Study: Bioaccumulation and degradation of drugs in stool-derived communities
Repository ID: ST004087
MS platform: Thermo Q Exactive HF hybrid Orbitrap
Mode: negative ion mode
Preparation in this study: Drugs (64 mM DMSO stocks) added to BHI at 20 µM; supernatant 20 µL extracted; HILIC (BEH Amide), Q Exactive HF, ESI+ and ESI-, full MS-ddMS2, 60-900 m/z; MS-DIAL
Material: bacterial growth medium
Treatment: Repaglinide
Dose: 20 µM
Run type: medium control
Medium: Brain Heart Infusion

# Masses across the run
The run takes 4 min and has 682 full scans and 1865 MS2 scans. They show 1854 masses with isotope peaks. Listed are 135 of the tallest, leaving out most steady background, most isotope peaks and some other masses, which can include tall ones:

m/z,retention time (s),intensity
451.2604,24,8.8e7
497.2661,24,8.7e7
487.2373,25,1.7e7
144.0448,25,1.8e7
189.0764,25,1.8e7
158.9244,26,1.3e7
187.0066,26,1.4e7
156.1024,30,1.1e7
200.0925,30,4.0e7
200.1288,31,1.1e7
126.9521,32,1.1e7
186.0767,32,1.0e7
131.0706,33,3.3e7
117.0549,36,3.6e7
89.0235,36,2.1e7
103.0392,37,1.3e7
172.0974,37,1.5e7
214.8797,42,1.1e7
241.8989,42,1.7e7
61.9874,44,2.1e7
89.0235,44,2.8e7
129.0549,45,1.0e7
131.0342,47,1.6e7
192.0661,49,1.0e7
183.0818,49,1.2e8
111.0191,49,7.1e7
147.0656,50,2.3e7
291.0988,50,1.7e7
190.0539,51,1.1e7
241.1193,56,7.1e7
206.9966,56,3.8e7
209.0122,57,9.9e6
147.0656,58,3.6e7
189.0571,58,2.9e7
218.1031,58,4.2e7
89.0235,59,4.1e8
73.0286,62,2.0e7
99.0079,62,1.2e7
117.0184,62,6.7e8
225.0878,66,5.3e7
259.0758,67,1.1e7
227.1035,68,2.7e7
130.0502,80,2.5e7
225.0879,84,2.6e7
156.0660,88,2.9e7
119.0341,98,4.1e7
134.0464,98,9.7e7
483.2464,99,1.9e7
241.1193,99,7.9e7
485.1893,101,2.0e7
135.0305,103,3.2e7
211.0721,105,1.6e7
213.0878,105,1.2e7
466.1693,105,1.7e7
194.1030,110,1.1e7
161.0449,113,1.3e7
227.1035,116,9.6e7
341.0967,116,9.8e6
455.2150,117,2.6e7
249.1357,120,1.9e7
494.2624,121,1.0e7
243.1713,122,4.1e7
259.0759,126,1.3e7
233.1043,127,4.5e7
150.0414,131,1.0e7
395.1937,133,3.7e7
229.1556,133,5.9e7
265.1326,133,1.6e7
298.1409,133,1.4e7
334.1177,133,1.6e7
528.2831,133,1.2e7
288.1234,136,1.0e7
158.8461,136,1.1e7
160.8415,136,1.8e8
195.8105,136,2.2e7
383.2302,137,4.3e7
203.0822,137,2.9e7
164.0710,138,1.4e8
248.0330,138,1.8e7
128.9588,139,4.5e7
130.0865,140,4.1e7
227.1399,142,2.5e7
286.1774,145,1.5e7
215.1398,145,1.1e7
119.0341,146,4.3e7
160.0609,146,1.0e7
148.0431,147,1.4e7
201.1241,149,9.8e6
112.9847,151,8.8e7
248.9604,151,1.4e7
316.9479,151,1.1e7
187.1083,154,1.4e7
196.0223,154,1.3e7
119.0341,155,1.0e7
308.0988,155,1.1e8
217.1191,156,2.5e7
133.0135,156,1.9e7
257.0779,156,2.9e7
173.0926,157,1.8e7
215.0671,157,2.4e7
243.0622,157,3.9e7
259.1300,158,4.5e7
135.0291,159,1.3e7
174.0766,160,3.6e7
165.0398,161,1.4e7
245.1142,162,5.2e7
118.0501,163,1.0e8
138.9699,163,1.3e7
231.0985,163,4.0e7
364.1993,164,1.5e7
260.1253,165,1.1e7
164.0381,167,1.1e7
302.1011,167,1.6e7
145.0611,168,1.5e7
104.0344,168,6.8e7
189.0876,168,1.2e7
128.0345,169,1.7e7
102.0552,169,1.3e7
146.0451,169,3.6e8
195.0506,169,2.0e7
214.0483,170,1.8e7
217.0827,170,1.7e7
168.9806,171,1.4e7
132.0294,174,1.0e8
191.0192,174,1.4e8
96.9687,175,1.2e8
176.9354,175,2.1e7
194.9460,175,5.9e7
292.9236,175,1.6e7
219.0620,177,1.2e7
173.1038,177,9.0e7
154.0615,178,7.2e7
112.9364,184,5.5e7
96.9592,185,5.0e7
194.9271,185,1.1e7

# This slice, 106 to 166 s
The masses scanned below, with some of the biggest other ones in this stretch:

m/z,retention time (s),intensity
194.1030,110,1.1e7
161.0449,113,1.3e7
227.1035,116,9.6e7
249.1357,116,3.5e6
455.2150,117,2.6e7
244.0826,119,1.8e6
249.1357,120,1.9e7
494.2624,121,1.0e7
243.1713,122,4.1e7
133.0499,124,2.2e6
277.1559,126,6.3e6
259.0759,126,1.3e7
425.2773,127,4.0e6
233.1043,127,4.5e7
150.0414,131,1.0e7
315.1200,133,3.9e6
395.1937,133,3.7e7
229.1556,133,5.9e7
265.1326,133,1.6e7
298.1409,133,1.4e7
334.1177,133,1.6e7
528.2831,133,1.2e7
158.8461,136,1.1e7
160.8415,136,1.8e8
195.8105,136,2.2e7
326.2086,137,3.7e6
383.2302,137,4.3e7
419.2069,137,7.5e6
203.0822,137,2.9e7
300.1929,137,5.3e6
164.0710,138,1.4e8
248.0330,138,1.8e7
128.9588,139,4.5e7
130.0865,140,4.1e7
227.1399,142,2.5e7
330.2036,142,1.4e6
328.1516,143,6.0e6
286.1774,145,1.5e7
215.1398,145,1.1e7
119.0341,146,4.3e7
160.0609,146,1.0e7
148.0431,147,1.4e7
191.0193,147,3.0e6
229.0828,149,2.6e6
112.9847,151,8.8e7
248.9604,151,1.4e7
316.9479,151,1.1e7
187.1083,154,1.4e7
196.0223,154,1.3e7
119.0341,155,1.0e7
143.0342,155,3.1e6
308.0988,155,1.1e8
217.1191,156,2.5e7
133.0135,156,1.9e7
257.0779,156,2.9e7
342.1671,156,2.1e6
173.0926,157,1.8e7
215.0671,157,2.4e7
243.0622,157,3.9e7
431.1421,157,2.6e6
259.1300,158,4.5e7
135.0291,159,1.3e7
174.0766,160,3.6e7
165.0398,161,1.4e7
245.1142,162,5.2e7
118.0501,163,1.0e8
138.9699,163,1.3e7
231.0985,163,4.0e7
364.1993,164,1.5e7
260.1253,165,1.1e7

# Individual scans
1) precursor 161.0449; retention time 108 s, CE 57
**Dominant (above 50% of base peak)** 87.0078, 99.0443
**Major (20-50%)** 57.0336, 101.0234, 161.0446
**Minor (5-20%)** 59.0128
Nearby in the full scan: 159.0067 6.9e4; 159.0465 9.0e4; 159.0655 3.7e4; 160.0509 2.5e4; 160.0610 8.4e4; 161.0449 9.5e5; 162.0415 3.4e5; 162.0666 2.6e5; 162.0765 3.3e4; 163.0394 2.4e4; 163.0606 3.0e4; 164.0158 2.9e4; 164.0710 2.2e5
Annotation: Ion formula C6H9O5-; adduct and structure open. Confidence 1.00.
Fragment ions: 57.0336: C3H5O- loss of C3H4O4; 59.0128: C2H3O2- loss of C4H6O3; 87.0078: C3H3O3- loss of C3H6O2; 99.0443: C5H7O2- loss of CH2O3; 101.0234: C4H5O3- loss of C2H4O2; 161.0446: C6H9O5- (precursor)

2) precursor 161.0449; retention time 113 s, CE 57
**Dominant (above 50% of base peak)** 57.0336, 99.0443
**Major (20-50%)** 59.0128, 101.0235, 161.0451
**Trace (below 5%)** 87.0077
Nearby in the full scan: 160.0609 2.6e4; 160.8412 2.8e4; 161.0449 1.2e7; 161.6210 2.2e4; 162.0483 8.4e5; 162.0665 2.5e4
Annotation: Ion formula C6H9O5-; adduct and structure open. Confidence 1.00. Class: Fatty Acyls.
Fragment ions: 57.0336: C3H5O- loss of C3H4O4; 59.0128: C2H3O2- loss of C4H6O3; 87.0077: C3H3O3- loss of C3H6O2; 99.0443: C5H7O2- loss of CH2O3; 101.0235: C4H5O3- loss of C2H4O2; 161.0451: C6H9O5- (precursor)

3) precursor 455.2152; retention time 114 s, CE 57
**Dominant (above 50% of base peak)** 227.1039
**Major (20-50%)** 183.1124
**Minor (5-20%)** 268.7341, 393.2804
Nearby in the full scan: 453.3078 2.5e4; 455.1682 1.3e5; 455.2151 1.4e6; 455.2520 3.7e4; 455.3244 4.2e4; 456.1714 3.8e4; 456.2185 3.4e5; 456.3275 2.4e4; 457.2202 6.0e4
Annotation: Ion formula C20H31N4O8-; adduct and structure open. Confidence 0.98. Class: Carboxylic acids and derivatives. This ion alone may not settle the call.
Fragment ions: 183.1124: C9H15N2O2-

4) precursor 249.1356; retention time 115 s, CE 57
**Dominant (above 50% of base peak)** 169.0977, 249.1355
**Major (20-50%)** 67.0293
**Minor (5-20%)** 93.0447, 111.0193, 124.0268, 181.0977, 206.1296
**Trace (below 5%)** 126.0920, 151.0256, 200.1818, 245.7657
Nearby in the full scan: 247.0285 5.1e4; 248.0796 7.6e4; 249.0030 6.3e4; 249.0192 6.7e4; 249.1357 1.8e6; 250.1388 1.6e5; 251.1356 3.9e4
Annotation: Ion formula C12H17N4O2-; adduct and structure open. Confidence 1.00. Class: Carboxylic acids and derivatives.
Fragment ions: 67.0293: C3H3N2- loss of C9H14N2O2; 93.0447: C5H5N2- loss of C7H12N2O2; 111.0193: C4H3N2O2- loss of C8H14N2; 151.0256: C5H3N4O2- loss of C7H14; 169.0977: C8H13N2O2- loss of C4H4N2; 181.0977: C9H13N2O2- loss of C3H4N2; 206.1296: C11H16N3O- loss of HNCO; 249.1355: C12H17N4O2- (precursor)

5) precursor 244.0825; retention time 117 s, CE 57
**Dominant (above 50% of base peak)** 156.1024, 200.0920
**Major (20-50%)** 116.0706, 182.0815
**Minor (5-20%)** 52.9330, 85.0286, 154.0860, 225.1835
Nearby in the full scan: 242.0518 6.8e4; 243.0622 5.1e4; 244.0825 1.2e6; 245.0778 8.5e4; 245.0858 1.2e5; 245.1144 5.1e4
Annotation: C10H14NO6-; most likely C10H15NO6 as [M-H]-. No structure assigned. Confidence 0.99. Class: Carboxylic acids and derivatives.
Fragment ions: 85.0286: C4H5O2- loss of C6H9NO4; 116.0706: C5H10NO2- loss of C5H4O4; 154.0860: C8H12NO2- loss of C2H2O4; 156.1024: C8H14NO2- loss of C2O4; 182.0815: C9H12NO3- loss of CH2O3; 200.0920: C9H14NO4- loss of CO2

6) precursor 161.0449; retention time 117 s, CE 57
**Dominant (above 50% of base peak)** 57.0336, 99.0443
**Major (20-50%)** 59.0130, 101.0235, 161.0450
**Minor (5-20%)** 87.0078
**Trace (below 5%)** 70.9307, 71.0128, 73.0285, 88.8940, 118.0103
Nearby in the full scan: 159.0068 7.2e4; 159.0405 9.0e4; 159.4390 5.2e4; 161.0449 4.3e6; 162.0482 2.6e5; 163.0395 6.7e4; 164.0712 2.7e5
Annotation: Ion formula C6H9O5-; adduct and structure open. Confidence 1.00. Class: Fatty Acyls.
Fragment ions: 57.0336: C3H5O- loss of C3H4O4; 59.0130: C2H3O2- loss of C4H6O3; 87.0078: C3H3O3- loss of C3H6O2; 99.0443: C5H7O2- loss of CH2O3; 101.0235: C4H5O3- loss of C2H4O2; 161.0450: C6H9O5- (precursor)

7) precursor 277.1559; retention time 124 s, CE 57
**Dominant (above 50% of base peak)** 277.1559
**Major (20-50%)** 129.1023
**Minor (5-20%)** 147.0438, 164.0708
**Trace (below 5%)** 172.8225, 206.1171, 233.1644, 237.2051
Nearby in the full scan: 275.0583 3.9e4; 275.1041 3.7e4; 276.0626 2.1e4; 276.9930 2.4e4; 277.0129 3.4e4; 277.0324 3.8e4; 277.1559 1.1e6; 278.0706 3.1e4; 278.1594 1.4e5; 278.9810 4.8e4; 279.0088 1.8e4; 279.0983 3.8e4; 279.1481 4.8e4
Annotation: H-Ile-Phe, CCC(C)C(N)C(=O)NC(Cc1ccccc1)C(=O)O or a close isomer (C15H22N2O3, [M-H]-). Confidence 0.95. Class: Carboxylic acids and derivatives.
Fragment ions: 129.1023: C6H13N2O- loss of C9H8O2; 147.0438: C9H7O2- loss of C6H14N2O; 164.0708: C9H10NO2- loss of C6H11NO; 206.1171: C12H16NO2- loss of C3H5NO; 233.1644: C14H21N2O- loss of CO2; 277.1559: C15H21N2O3- (precursor)

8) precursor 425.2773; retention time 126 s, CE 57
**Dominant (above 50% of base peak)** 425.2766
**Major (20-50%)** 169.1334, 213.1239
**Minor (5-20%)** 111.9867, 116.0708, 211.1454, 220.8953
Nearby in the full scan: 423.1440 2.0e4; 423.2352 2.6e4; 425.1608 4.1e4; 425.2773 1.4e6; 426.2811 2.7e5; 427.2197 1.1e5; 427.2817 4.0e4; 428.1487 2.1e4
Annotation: Ion formula C21H37N4O5-; adduct and structure open. Confidence 1.00. Class: Polypeptides.
Fragment ions: 116.0708: C5H10NO2-; 169.1334: C9H17N2O-; 211.1454: C11H19N2O2-; 213.1239: C10H17N2O3-; 425.2766: C21H37N4O5- (precursor)

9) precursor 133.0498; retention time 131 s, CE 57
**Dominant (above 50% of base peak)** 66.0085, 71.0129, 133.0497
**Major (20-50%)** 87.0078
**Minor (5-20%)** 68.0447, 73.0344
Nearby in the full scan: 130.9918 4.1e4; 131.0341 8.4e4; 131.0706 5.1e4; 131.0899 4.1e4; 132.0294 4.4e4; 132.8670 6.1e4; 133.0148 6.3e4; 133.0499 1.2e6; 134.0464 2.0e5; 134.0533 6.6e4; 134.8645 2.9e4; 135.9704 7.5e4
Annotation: Ion formula C5H9O4-; adduct and structure open. Confidence 0.92.
Fragment ions: 71.0129: C3H3O2- loss of C2H6O2; 87.0078: C3H3O3- loss of C2H6O; 133.0497: C5H9O4- (precursor)

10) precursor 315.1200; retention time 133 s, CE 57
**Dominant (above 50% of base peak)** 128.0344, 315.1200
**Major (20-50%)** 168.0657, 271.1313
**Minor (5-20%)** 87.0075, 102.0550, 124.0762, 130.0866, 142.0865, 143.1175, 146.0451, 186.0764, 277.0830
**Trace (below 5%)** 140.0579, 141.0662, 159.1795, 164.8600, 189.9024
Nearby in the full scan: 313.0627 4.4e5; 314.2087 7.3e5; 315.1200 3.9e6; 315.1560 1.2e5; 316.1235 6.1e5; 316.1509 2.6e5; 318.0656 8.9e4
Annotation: Ion formula C13H19N2O7-; adduct and structure open. Confidence 1.00. Class: Carboxylic acids and derivatives.
Fragment ions: 87.0075: C3H3O3-; 102.0550: C4H8NO2-; 124.0762: C7H10NO- loss of C6H9NO6; 128.0344: C5H6NO3- loss of C8H13NO4; 130.0866: C6H12NO2- loss of C7H7NO5; 141.0662: C6H9N2O2- loss of C7H10O5; 142.0865: C7H12NO2- loss of C6H7NO5; 143.1175: C7H15N2O- loss of C6H4O6; 146.0451: C5H8NO4- loss of C8H11NO3; 168.0657: C8H10NO3- loss of C5H9NO4; 186.0764: C8H12NO4- loss of C5H7NO3; 315.1200: C13H19N2O7- (precursor)

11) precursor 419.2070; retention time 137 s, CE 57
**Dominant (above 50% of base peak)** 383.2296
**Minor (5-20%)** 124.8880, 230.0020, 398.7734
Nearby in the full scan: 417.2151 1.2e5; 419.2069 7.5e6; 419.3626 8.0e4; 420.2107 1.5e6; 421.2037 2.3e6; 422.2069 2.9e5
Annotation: C18H32ClN4O5-; most likely C18H32N4O5 as [M+Cl]-. No structure assigned. This ion alone may not settle the call. Confidence 0.92.
Fragment ions: 383.2296: C18H31N4O5- loss of HCl

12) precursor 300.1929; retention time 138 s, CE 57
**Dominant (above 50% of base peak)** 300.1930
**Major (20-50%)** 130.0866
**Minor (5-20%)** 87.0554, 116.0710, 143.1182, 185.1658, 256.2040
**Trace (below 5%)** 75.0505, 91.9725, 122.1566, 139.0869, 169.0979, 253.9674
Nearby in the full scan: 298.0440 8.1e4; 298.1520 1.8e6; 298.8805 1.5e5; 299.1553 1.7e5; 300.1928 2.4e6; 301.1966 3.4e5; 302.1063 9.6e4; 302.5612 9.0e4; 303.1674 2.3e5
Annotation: C14H26N3O4-; most likely C14H27N3O4 as [M-H]-. No structure assigned. Confidence 0.99.
Fragment ions: 87.0554: C3H7N2O-; 116.0710: C5H10NO2- loss of C9H16N2O2; 130.0866: C6H12NO2- loss of C8H14N2O2; 139.0869: C7H11N2O- loss of C7H15NO3; 143.1182: C7H15N2O- loss of C7H11NO3; 169.0979: C8H13N2O2- loss of C6H13NO2; 185.1658: C10H21N2O- loss of C4H5NO3; 300.1930: C14H26N3O4- (precursor)
Structure candidates for C14H27N3O4 [M-H]-, most likely first: Ala-Val-Leu, CC(C)CC(NC(=O)C(NC(=O)C(C)N)C(C)C)C(=O)O (0.23); Ala-Val-Ile, CCC(C)C(NC(=O)C(NC(=O)C(C)N)C(C)C)C(=O)O (0.17); something else (0.60)

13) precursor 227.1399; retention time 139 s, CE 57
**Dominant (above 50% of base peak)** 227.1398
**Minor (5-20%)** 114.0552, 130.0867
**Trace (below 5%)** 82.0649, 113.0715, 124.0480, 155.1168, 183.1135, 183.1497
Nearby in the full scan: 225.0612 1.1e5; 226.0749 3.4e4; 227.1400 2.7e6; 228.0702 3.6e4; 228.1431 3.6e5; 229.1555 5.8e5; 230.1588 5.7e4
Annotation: Ion formula C11H19N2O3-; adduct and structure open. Confidence 1.00. Class: Carboxylic acids and derivatives.
Fragment ions: 82.0649: C5H8N- loss of C6H11NO3; 113.0715: C5H9N2O- loss of C6H10O2; 114.0552: C5H8NO2- loss of C6H11NO; 130.0867: C6H12NO2- loss of C5H7NO; 155.1168: C8H15N2O- loss of C3H4O2; 183.1135: C9H15N2O2- loss of C2H4O; 183.1497: C10H19N2O- loss of CO2; 227.1398: C11H19N2O3- (precursor)

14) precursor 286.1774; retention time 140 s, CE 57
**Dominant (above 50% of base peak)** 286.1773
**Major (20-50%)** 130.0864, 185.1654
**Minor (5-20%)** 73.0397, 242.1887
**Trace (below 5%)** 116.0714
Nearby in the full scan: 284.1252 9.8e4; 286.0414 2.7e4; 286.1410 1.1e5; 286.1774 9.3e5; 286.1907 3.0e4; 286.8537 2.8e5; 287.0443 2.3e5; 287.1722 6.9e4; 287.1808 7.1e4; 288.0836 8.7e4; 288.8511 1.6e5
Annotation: C13H24N3O4-; most likely C13H25N3O4 as [M-H]-. No structure assigned. Confidence 1.00.
Fragment ions: 73.0397: C2H5N2O-; 116.0714: C5H10NO2- loss of C8H14N2O2; 130.0864: C6H12NO2- loss of C7H12N2O2; 185.1654: C10H21N2O- loss of C3H3NO3; 286.1773: C13H24N3O4- (precursor)
Structure candidates for C13H25N3O4 [M-H]-, most likely first: Gly-Val-Leu, CC(C)CC(NC(=O)C(NC(=O)CN)C(C)C)C(=O)O (0.05); Gly-Val-Ile, CCC(C)C(NC(=O)C(NC(=O)CN)C(C)C)C(=O)O (0.05); something else (0.90)

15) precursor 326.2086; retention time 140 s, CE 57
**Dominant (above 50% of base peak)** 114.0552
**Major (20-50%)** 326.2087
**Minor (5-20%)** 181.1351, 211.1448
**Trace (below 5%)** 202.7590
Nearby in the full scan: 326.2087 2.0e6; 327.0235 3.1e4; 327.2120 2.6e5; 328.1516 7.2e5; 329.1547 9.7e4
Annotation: C16H28N3O4-; most likely C16H29N3O4 as [M-H]-. No structure assigned. Confidence 0.99. Class: Carboxylic acids and derivatives.
Fragment ions: 114.0552: C5H8NO2-; 211.1448: C11H19N2O2- loss of C5H9NO2; 326.2087: C16H28N3O4- (precursor)

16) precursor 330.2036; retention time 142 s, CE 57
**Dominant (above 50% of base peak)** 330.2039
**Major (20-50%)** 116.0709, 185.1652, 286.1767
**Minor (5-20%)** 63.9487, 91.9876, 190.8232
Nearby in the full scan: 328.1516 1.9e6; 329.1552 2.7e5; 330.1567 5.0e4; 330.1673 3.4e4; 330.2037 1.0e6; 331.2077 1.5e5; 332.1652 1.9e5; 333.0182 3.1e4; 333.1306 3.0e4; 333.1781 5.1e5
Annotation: C15H28N3O5-; most likely C15H29N3O5 as [M-H]-. No structure assigned. Confidence 0.96.
Fragment ions: 116.0709: C5H10NO2-; 185.1652: C10H21N2O- loss of C5H7NO4; 286.1767: C13H24N3O4- loss of C2H4O; 330.2039: C15H28N3O5- (precursor)
Structure candidates for C15H29N3O5 [M-H]-, most likely first: Thr-Leu-Val, CC(C)CC(NC(=O)C(N)C(C)O)C(=O)NC(C(=O)O)C(C)C (0.14); Thr-Ile-Val, CCC(C)C(NC(=O)C(N)C(C)O)C(=O)NC(C(=O)O)C(C)C (0.13); something else (0.73)

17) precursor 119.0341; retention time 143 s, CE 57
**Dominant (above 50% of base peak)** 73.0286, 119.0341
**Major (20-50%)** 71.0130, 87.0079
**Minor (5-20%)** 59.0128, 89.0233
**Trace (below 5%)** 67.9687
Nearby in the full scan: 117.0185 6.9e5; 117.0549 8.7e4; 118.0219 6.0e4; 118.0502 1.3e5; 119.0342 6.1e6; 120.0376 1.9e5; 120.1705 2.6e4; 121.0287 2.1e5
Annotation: Ion formula C4H7O4-; adduct and structure open. Confidence 0.92.
Fragment ions: 59.0128: C2H3O2- loss of C2H4O2; 71.0130: C3H3O2- loss of CH4O2; 73.0286: C3H5O2- loss of CH2O2; 87.0079: C3H3O3- loss of CH4O; 89.0233: C3H5O3- loss of CH2O; 119.0341: C4H7O4- (precursor)

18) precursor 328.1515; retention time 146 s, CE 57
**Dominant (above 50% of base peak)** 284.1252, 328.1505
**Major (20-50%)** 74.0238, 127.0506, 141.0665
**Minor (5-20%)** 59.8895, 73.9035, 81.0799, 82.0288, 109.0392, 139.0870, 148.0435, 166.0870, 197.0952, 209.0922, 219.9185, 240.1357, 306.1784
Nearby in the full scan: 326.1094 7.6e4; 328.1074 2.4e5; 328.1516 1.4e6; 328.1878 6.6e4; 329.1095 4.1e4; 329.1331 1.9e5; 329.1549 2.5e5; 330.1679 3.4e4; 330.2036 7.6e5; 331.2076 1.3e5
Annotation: C14H22N3O6-; most likely C14H23N3O6 as [M-H]-. No structure assigned. Confidence 0.96.
Fragment ions: 74.0238: C2H4NO2-; 82.0288: C4H4NO-; 109.0392: C5H5N2O-; 127.0506: C5H7N2O2-; 139.0870: C7H11N2O- loss of C7H11NO5; 141.0665: C6H9N2O2- loss of C8H13NO4; 166.0870: C9H12NO2- loss of C5H10N2O4; 209.0922: C10H13N2O3- loss of C4H9NO3; 284.1252: C12H18N3O5- loss of C2H4O; 328.1505: C14H22N3O6- (precursor)
Structure candidates for C14H23N3O6 [M-H]-, most likely first: CC(C)C(NC(=O)C1CCC(=O)N1)C(=O)NC(C(=O)O)C(C)O (in silico) (0.16); something else (0.84)

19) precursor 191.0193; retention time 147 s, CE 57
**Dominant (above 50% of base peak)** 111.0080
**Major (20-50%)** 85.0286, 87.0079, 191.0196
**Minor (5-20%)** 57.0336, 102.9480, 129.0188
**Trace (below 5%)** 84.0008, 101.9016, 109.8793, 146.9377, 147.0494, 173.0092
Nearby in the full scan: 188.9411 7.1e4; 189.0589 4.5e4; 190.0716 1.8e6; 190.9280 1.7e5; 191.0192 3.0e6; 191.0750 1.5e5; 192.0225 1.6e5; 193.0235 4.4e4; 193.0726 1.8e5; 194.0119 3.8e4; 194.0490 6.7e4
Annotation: Level 2: Citric acid | C6H8O7 | [M-H]- | O=C(O)CC(O)(CC(=O)O)C(=O)O.
Fragment ions: 57.0336: C3H5O- loss of C3H2O6; 85.0286: C4H5O2- loss of C2H2O5; 87.0079: C3H3O3- loss of C3H4O4; 111.0080: C5H3O3- loss of CH4O4; 129.0188: C5H5O4- loss of CH2O3; 173.0092: C6H5O6- loss of H2O; 191.0196: C6H7O7- (precursor)

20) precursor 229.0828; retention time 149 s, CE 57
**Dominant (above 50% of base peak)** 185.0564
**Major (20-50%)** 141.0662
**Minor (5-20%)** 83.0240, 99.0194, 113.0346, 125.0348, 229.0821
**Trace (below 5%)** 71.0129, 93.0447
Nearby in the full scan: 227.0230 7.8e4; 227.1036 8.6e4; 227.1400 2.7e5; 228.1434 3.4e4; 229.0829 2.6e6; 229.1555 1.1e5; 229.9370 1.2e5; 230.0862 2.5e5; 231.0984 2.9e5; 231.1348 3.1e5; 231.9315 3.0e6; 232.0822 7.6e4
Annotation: C9H13N2O5-; most likely C9H14N2O5 as [M-H]-. No structure assigned. Confidence 0.99.
Fragment ions: 71.0129: C3H3O2- loss of C6H10N2O3; 83.0240: C3H3N2O- loss of C6H10O4; 99.0194: C3H3N2O2- loss of C6H10O3; 113.0346: C4H5N2O2- loss of C5H8O3; 125.0348: C5H5N2O2- loss of C4H8O3; 141.0662: C6H9N2O2- loss of C3H4O3; 185.0564: C7H9N2O4- loss of C2H4O; 229.0821: C9H13N2O5- (precursor)
Structure candidates for C9H14N2O5 [M-H]-, most likely first: CC(O)C1NC(=O)C(CCC(=O)O)NC1=O (in silico) (0.22); something else (0.78)

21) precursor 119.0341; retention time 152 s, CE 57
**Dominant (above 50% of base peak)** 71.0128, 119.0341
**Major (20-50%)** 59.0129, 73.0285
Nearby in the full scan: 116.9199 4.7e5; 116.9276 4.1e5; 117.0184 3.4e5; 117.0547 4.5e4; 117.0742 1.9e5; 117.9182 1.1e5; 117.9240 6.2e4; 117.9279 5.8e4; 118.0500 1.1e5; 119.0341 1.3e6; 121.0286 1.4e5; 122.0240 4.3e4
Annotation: Ion formula C4H7O4-; adduct and structure open. Confidence 0.92.
Fragment ions: 59.0129: C2H3O2- loss of C2H4O2; 71.0128: C3H3O2- loss of CH4O2; 73.0285: C3H5O2- loss of CH2O2; 119.0341: C4H7O4- (precursor)

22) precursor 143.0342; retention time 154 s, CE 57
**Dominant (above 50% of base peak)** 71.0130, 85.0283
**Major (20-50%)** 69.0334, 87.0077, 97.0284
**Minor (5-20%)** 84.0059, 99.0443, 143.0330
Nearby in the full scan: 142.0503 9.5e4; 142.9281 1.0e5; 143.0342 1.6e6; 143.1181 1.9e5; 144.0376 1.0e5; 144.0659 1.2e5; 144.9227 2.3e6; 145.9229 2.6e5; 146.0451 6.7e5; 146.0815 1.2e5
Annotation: Ion formula C6H7O4-; adduct and structure open. Confidence 1.00.
Fragment ions: 69.0334: C4H5O- loss of C2H2O3; 71.0130: C3H3O2- loss of C3H4O2; 85.0283: C4H5O2- loss of C2H2O2; 87.0077: C3H3O3- loss of C3H4O; 97.0284: C5H5O2- loss of CH2O2; 99.0443: C5H7O2- loss of CO2; 143.0330: C6H7O4- (precursor)

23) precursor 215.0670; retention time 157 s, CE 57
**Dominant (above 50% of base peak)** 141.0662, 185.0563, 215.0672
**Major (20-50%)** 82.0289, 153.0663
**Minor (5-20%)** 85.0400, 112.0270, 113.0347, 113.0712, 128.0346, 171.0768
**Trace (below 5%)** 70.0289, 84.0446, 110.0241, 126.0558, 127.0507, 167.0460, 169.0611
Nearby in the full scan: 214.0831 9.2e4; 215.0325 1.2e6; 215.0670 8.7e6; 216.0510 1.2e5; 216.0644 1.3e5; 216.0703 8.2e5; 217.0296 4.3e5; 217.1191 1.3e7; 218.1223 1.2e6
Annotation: Ion formula C8H11N2O5-; adduct and structure open. Confidence 1.00.
Fragment ions: 82.0289: C4H4NO- loss of C4H7NO4; 84.0446: C4H6NO- loss of C4H5NO4; 85.0400: C3H5N2O- loss of C5H6O4; 113.0347: C4H5N2O2- loss of C4H6O3; 113.0712: C5H9N2O- loss of C3H2O4; 128.0346: C5H6NO3- loss of C3H5NO2; 141.0662: C6H9N2O2- loss of C2H2O3; 153.0663: C7H9N2O2- loss of CH2O3; 167.0460: C7H7N2O3- loss of CH4O2; 171.0768: C7H11N2O3- loss of CO2; 185.0563: C7H9N2O4- loss of CH2O; 215.0672: C8H11N2O5- (precursor)

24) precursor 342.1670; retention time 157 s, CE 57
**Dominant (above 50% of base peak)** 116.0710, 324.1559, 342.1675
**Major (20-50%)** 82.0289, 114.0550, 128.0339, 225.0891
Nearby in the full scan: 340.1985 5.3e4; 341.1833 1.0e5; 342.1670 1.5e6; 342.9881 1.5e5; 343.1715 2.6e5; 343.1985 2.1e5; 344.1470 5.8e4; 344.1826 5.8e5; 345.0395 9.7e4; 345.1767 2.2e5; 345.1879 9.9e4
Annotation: Ion formula C15H24N3O6-; adduct and structure open. Confidence 0.99.
Fragment ions: 82.0289: C4H4NO-; 114.0550: C5H8NO2-; 116.0710: C5H10NO2-; 128.0339: C5H6NO3-; 324.1559: C15H22N3O5- loss of H2O; 342.1675: C15H24N3O6- (precursor)

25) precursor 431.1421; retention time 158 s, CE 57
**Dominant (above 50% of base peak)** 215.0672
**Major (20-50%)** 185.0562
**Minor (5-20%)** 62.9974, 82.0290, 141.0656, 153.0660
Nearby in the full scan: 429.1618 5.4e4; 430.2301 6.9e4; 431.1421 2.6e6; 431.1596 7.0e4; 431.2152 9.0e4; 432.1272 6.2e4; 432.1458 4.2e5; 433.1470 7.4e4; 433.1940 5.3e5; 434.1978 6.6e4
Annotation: Ion formula C16H23N4O10-; adduct and structure open. This ion alone may not settle the call. Confidence 0.98.
Fragment ions: 82.0290: C4H4NO-; 141.0656: C6H9N2O2-; 153.0660: C7H9N2O2-; 185.0562: C7H9N2O4-; 215.0672: C8H11N2O5-

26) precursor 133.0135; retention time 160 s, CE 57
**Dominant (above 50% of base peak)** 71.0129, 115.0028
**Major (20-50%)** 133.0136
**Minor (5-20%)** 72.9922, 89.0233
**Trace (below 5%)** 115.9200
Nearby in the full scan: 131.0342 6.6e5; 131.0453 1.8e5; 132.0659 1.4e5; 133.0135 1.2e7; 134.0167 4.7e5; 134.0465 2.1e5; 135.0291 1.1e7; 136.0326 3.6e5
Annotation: Ion formula C4H5O5-; adduct and structure open. Confidence 0.92.
Fragment ions: 71.0129: C3H3O2- loss of CH2O3; 72.9922: C2HO3- loss of C2H4O2; 89.0233: C3H5O3- loss of CO2; 115.0028: C4H3O4- loss of H2O; 133.0136: C4H5O5- (precursor)

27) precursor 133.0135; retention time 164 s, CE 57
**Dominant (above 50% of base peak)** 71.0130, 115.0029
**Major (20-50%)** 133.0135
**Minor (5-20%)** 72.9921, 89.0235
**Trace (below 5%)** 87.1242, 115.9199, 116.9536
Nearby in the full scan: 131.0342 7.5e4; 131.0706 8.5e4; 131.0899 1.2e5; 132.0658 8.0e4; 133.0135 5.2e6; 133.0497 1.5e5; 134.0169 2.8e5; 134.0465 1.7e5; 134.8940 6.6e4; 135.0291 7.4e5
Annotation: Ion formula C4H5O5-; adduct and structure open. Confidence 0.92.
Fragment ions: 71.0130: C3H3O2- loss of CH2O3; 72.9921: C2HO3- loss of C2H4O2; 89.0235: C3H5O3- loss of CO2; 115.0029: C4H3O4- loss of H2O; 133.0135: C4H5O5- (precursor)

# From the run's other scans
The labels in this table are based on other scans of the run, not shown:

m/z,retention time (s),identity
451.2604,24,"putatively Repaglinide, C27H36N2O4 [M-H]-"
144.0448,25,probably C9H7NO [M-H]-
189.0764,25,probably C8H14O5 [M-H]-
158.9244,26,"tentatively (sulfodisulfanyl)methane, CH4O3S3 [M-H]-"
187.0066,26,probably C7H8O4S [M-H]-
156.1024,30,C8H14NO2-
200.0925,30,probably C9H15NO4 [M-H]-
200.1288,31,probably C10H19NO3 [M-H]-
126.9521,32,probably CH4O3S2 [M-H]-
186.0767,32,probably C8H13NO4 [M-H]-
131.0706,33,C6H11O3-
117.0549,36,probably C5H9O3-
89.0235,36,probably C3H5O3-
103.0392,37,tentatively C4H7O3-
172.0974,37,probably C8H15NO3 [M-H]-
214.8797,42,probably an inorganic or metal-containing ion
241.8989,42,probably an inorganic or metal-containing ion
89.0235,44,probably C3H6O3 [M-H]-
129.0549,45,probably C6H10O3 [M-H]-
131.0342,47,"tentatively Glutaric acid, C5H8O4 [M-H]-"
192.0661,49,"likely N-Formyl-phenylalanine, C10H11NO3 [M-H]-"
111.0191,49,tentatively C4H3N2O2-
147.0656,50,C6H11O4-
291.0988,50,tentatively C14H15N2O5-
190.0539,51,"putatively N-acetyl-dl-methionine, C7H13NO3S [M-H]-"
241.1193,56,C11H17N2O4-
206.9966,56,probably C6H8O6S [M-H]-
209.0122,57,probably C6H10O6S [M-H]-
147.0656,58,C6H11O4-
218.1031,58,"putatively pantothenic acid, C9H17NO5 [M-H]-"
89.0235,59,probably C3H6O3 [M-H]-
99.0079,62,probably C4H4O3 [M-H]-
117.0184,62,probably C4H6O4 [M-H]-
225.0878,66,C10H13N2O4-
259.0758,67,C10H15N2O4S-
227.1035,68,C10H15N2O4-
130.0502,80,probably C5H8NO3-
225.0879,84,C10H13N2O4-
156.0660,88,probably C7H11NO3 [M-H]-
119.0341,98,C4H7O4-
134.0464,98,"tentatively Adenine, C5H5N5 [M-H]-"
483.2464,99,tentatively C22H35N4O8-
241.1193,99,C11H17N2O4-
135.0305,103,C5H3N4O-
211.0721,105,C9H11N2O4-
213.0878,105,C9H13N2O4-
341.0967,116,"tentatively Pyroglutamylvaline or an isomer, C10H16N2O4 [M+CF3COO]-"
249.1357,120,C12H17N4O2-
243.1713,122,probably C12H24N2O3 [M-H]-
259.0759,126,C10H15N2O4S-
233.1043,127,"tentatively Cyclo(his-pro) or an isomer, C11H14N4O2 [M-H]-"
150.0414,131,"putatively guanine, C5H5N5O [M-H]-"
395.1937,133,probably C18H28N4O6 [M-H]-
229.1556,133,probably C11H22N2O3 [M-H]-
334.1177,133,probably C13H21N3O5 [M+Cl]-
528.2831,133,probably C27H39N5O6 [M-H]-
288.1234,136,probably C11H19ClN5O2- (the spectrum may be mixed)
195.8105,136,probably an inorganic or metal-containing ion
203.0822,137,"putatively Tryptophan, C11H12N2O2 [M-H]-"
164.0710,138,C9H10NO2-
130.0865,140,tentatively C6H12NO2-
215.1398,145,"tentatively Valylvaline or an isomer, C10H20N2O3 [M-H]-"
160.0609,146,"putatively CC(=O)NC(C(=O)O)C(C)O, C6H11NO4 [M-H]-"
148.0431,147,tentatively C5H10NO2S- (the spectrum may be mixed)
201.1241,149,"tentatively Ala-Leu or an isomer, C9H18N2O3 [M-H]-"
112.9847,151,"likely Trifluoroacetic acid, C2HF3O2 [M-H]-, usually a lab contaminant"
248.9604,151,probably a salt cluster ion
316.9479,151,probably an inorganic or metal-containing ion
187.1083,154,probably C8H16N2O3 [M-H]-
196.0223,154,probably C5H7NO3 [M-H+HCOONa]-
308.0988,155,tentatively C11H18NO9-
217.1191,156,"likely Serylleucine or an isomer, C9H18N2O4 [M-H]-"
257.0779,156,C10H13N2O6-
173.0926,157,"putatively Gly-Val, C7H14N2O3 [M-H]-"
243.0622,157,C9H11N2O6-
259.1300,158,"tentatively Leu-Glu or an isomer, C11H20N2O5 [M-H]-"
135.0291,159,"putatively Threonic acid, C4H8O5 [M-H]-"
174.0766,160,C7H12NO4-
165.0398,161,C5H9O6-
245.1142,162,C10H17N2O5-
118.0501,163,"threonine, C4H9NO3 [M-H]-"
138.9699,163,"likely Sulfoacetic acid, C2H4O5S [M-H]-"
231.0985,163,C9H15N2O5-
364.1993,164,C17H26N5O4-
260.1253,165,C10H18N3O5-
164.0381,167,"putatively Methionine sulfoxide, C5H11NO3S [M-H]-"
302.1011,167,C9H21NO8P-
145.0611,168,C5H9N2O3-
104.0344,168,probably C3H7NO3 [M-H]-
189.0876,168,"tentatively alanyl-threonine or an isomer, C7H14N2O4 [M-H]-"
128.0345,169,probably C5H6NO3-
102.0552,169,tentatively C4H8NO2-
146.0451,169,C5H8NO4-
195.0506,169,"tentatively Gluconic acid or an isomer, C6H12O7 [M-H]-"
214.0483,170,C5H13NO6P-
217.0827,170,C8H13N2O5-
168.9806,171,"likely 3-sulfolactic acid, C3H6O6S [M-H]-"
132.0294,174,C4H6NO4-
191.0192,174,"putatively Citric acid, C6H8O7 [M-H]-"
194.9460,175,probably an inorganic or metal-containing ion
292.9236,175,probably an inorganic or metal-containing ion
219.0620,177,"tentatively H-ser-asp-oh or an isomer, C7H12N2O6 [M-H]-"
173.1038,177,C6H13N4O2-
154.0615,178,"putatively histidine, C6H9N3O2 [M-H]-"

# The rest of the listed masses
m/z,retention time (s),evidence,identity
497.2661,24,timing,probably [M+HCOO]- of the molecule that gives 451.2604 (putatively Repaglinide)
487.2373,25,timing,probably [M+Cl]- of the molecule that gives 451.2604 (putatively Repaglinide)
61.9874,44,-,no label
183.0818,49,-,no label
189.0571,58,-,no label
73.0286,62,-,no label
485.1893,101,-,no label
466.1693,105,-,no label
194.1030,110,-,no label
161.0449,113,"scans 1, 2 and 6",C6H9O5-
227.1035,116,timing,probably [M-H]- of the molecule that gives 341.0967 (tentatively Pyroglutamylvaline or an isomer)
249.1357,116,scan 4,C12H17N4O2-
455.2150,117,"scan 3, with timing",probably [2M-H]- of the molecule that gives 341.0967 (tentatively Pyroglutamylvaline or an isomer)
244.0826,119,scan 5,probably C10H15NO6 [M-H]-
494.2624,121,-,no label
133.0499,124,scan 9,C5H9O4-
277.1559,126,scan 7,"H-Ile-Phe or an isomer, C15H22N2O3 [M-H]-"
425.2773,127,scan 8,C21H37N4O5-
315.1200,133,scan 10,C13H19N2O7-
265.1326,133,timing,probably [M+Cl]- of the molecule that gives 229.1556 (C11H22N2O3)
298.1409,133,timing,probably [M-H]- of the molecule that gives 334.1177 (C13H21N3O5)
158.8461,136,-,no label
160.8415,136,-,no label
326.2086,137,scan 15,probably C16H29N3O4 [M-H]-
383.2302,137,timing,probably [M-H]- of the molecule that gives 419.2069 (C18H32N4O5)
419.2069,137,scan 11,probably C18H32N4O5 [M+Cl]-
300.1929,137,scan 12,probably C14H27N3O4 [M-H]-
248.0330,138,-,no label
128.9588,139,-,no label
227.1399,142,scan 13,C11H19N2O3-
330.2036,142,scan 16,probably C15H29N3O5 [M-H]-
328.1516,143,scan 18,probably C14H23N3O6 [M-H]-
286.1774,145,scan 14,probably C13H25N3O4 [M-H]-
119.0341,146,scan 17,C4H7O4-
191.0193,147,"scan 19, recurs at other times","putatively Citric acid, C6H8O7 [M-H]- (perhaps background, or a peak's tail)"
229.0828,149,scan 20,probably C9H14N2O5 [M-H]-
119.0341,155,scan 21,C4H7O4-
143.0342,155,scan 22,C6H7O4-
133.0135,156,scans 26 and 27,C4H5O5-
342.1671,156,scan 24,C15H24N3O6-
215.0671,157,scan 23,C8H11N2O5-
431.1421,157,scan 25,probably C16H23N4O10-
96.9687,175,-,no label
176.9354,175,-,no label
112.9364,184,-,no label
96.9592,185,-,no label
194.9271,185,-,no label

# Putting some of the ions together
- At 24 s, 3 masses probably come from one molecule, putatively Repaglinide (C27H36N2O4): 451.2604 [M-H]-, 497.2661 [M+HCOO]- and 487.2373 [M+Cl]-.
- At 116 s, 3 masses probably come from one molecule, tentatively Pyroglutamylvaline or an isomer (C10H16N2O4): 341.0967 [M+CF3COO]-, 227.1035 [M-H]- and 455.2150 [2M-H]-.
- At 133 s, 2 masses probably come from one molecule, C11H22N2O3: 229.1556 [M-H]- and 265.1326 [M+Cl]-.
- At 133 s, 2 masses probably come from one molecule, C13H21N3O5: 334.1177 [M+Cl]- and 298.1409 [M-H]-.
- At 137 s, 2 masses probably come from one molecule, C18H32N4O5: 419.2069 [M+Cl]- and 383.2302 [M-H]-.